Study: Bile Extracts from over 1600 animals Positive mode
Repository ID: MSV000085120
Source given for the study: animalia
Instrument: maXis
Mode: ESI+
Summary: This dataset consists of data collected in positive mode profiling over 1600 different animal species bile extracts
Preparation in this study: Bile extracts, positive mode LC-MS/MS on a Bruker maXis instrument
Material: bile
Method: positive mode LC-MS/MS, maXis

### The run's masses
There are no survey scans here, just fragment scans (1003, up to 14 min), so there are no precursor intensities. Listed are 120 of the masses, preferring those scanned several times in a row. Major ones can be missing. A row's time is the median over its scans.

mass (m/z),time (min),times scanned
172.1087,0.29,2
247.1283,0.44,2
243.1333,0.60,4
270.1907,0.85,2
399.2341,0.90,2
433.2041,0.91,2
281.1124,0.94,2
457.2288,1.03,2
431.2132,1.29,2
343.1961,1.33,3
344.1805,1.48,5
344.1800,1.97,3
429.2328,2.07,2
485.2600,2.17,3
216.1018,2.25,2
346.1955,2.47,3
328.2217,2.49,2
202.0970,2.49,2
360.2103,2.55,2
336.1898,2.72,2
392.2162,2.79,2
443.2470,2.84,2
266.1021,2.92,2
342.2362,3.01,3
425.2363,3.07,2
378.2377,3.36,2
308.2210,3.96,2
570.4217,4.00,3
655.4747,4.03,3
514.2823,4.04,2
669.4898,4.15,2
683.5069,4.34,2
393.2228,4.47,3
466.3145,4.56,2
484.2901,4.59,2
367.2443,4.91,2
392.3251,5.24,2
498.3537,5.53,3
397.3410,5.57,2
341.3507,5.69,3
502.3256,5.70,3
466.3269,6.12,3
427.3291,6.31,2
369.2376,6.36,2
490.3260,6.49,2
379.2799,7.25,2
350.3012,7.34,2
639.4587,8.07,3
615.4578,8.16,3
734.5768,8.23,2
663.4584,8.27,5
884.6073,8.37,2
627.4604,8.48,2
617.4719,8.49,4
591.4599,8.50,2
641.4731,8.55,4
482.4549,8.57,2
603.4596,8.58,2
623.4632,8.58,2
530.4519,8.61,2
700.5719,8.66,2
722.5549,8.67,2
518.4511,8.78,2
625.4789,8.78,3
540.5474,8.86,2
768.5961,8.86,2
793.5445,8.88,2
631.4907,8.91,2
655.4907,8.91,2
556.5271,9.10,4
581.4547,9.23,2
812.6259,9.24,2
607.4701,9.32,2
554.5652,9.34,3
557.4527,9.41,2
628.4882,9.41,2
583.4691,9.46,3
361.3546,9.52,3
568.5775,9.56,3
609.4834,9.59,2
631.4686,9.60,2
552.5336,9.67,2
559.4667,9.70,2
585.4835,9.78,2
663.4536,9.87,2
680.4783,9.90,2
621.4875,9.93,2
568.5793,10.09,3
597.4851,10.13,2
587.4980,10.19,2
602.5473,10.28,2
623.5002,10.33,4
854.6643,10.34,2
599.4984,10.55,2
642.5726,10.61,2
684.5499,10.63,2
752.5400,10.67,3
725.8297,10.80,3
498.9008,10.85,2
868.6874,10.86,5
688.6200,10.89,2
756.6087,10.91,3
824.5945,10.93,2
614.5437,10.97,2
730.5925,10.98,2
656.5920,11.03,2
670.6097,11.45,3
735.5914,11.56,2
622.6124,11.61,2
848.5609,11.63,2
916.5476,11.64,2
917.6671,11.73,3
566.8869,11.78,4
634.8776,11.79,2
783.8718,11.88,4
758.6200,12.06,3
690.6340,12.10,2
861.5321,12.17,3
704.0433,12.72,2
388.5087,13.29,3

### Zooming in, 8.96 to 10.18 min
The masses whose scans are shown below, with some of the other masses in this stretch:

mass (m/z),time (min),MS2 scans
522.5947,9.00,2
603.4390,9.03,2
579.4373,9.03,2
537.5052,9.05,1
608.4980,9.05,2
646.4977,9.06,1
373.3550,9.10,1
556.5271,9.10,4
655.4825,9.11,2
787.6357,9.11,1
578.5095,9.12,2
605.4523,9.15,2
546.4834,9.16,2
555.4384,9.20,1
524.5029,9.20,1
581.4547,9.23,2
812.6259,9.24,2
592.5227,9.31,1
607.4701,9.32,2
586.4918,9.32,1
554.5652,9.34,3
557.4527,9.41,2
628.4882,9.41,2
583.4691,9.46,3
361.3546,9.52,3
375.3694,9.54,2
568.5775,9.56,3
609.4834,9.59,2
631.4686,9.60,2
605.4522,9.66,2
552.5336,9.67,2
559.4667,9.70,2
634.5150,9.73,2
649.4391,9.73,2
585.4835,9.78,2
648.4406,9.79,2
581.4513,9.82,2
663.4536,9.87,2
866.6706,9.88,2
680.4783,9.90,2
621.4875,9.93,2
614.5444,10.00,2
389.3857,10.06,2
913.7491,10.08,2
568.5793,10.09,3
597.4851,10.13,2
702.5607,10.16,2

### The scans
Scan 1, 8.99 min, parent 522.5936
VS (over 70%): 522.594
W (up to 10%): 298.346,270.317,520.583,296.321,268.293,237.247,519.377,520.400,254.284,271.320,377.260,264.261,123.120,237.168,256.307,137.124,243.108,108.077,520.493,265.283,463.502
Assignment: Tentative composition C36H76N+.

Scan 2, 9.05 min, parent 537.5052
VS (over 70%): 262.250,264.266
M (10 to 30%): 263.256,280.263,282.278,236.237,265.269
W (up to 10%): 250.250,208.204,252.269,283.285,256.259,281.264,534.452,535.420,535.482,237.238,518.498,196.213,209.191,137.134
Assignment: Probably Cer 34:2;O2, C34H65NO3, as [M+H]+. The selected precursor is its M+1 isotope peak.

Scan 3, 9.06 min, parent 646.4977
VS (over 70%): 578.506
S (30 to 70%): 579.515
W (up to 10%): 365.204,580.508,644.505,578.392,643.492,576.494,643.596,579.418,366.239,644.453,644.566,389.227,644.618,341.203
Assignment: Tentative composition C37H69NNaO6+. This ion alone may not settle the call.

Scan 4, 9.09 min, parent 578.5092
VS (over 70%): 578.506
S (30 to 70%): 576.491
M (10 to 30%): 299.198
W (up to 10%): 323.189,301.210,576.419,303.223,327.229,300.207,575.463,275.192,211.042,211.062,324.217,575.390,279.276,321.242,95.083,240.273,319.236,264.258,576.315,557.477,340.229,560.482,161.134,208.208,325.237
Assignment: Composition C34H69NNaO4+; not identified further. This ion alone may not settle the call.

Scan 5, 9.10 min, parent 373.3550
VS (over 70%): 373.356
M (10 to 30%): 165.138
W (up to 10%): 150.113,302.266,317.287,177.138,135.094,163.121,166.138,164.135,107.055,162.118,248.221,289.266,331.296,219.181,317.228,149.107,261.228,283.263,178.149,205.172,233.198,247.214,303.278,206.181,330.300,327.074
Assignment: Ranked ion formulas (unconfirmed): C25H45N2+ 0.11. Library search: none.

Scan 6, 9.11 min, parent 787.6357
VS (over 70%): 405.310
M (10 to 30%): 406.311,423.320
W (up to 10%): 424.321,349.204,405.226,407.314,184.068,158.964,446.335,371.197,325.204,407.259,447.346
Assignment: Composition C54H84NaO2+; not identified further.
Peak assignments: 405.310 = C27H42NaO+ | 423.320 = C27H44NaO2+

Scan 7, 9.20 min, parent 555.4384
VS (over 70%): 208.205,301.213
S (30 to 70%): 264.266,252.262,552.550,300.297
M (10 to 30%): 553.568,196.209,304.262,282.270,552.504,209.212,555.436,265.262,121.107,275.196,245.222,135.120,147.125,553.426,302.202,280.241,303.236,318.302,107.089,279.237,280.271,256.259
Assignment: Small ions: 147.125 C5H15N4O+. No formula scored well. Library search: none.

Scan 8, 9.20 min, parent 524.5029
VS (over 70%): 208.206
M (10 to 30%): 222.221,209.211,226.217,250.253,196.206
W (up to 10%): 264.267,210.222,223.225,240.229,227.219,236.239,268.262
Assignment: Likely formula C33H65NO3 ([M+H]+, ion C33H66NO3+). Class: Sphingolipids.
Peak assignments: 196.206 = C13H26N+ | 208.206 = C14H26N+ | 210.222 = C14H28N+ | 222.221 = C15H28N+ | 226.217 = C14H28NO+ | 250.253 = C17H32N+ | 264.267 = C18H34N+

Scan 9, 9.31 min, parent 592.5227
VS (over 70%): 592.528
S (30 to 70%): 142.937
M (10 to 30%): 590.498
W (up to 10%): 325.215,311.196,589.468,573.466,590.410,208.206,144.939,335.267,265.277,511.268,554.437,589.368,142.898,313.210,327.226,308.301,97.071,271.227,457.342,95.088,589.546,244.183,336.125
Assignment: Tentative composition C35H71NNaO4+. This ion alone may not settle the call.

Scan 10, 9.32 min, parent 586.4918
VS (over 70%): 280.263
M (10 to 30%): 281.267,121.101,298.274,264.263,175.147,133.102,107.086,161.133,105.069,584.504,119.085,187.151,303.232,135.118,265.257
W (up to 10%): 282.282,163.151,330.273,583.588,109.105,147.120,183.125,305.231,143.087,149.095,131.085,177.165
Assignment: Small ions: 135.118 C10H15+, 121.101 C9H13+, 119.085 C9H11+, 107.086 C8H11+. No formula scored well. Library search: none.

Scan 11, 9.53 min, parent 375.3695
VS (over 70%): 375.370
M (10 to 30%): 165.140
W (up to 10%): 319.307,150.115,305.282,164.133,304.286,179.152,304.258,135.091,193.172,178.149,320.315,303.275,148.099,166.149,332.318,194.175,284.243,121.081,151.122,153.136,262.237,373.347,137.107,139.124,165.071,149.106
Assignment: Mass differences fit C4H8 to 319.307. Small ions: 165.140 C10H17N2+, 139.124 C8H15N2+, 137.107 C8H13N2+. No formula scored well. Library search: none.

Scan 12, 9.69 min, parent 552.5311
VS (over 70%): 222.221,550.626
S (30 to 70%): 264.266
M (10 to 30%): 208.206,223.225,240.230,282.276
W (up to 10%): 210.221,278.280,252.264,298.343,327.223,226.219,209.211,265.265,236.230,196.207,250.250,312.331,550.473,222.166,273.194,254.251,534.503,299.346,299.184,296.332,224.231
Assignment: Cer 35:1;O2, C35H69NO3, [M+H]+; ceramide by its class-specific fragments.
Peak assignments: 208.206 = C14H26N+ | 210.221 = C14H28N+ | 222.221 = C15H28N+ | 240.230 = C15H30NO+ | 264.266 = C18H34N+ | 298.343 = C20H44N+

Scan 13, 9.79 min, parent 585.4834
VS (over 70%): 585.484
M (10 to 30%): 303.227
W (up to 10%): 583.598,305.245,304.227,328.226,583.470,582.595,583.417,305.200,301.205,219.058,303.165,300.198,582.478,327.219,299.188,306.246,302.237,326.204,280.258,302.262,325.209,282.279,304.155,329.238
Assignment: Tentative composition C38H65O4+. This ion alone may not settle the call.

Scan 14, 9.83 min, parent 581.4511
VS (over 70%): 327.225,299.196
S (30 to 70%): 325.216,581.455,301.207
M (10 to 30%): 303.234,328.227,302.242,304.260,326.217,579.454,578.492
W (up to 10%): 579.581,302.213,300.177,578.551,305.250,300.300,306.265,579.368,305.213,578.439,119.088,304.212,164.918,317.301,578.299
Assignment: Tentative composition C36H62NaO4+. This scan alone may not settle the call.

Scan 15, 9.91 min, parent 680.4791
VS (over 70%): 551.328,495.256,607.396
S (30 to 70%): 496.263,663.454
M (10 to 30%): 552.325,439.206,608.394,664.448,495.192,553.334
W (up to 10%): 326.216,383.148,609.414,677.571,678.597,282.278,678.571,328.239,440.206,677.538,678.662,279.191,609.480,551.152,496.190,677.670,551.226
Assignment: Tentative composition C42H67NO4P+. Class: Organic phosphoric acids and derivatives.
Peak assignments: 282.278 = C18H36NO+ | 439.206 = C26H32O4P+ | 496.263 = C29H39NO4P+ (C13H28 lost) | 551.328 = C34H48O4P+ (C8H19N lost) | 552.325 = C33H47NO4P+ (C9H20 lost) | 663.454 = C42H64O4P+ (NH3 lost) | 664.448 = C41H63NO4P+ (CH4 lost)

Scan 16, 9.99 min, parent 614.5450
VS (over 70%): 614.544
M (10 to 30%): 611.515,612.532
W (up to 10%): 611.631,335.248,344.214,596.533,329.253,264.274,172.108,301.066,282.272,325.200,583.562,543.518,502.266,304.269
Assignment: Composition C38H73NNaO3+; not identified further. This ion alone may not settle the call.

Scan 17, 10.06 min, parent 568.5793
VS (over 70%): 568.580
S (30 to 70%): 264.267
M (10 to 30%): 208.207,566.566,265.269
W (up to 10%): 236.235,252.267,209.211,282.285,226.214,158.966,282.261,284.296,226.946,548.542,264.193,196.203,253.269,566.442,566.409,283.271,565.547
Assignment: Ranked ion formulas (unconfirmed): C40H74N+ 0.73. Under C40H74N+: assigned ions: 264.267 C18H34N+, 252.267 C17H34N+, 236.235 C16H30N+, 208.207 C14H26N+. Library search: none.

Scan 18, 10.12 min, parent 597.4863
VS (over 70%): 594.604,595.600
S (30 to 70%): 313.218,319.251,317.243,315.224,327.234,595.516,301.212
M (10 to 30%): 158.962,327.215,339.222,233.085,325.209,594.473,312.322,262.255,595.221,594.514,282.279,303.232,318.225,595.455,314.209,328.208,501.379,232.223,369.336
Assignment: Tentative composition C37H66NaO4+. This scan alone may not settle the call.

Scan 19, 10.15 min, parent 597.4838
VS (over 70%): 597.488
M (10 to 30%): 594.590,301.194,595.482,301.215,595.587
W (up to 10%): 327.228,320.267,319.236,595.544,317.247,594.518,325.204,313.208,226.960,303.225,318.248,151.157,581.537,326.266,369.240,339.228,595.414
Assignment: Tentative composition C37H66NaO4+. This scan alone may not settle the call.

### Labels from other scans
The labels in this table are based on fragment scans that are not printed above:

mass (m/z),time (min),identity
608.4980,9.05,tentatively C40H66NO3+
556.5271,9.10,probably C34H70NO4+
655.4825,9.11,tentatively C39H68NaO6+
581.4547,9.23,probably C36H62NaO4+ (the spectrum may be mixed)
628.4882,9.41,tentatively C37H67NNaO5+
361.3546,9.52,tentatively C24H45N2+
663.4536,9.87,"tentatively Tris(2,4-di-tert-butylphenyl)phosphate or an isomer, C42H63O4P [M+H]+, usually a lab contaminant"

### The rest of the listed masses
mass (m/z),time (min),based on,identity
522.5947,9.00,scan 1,tentatively C36H76N+
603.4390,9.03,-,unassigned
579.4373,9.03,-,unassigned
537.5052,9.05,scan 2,perhaps an isotope peak of C34H66NO3+
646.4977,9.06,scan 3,tentatively C37H69NNaO6+
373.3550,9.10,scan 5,unassigned
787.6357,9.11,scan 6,C54H84NaO2+
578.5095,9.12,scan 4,probably C34H69NNaO4+
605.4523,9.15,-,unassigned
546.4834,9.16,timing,probably [M+Na]+ of the molecule that gives 524.5029 (C33H65NO3)
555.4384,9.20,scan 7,unassigned
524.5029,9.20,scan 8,probably C33H65NO3 [M+H]+
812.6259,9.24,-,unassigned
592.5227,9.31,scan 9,tentatively C35H71NNaO4+
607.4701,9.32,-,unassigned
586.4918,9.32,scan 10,unassigned
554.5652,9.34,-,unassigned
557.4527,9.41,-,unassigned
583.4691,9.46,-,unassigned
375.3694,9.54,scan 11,unassigned
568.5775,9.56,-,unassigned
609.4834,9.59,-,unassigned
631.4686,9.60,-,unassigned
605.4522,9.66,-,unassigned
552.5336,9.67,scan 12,"Cer 35:1;O2, C35H69NO3 [M+H]+"
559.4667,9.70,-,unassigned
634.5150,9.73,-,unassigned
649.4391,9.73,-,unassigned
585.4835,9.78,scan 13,tentatively C38H65O4+
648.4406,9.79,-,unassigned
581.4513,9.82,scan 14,tentatively C36H62NaO4+
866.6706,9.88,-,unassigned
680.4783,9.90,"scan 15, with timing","probably [M+NH4]+ of the molecule that gives 663.4536 (tentatively Tris(2,4-di-tert-butylphenyl)phosphate or an isomer), usually a lab contaminant"
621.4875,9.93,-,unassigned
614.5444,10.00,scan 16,probably C38H73NNaO3+
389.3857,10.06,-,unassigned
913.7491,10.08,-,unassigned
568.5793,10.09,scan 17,unassigned
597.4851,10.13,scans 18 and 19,tentatively C37H66NaO4+
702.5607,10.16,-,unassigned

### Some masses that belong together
- At 9.20 min, 2 masses probably come from one molecule, C33H65NO3: 524.5029 [M+H]+ and 546.4834 [M+Na]+.
- At 9.87 min, 2 masses probably come from one molecule, tentatively Tris(2,4-di-tert-butylphenyl)phosphate or an isomer (C42H63O4P), usually a lab contaminant: 663.4536 [M+H]+ and 680.4783 [M+NH4]+.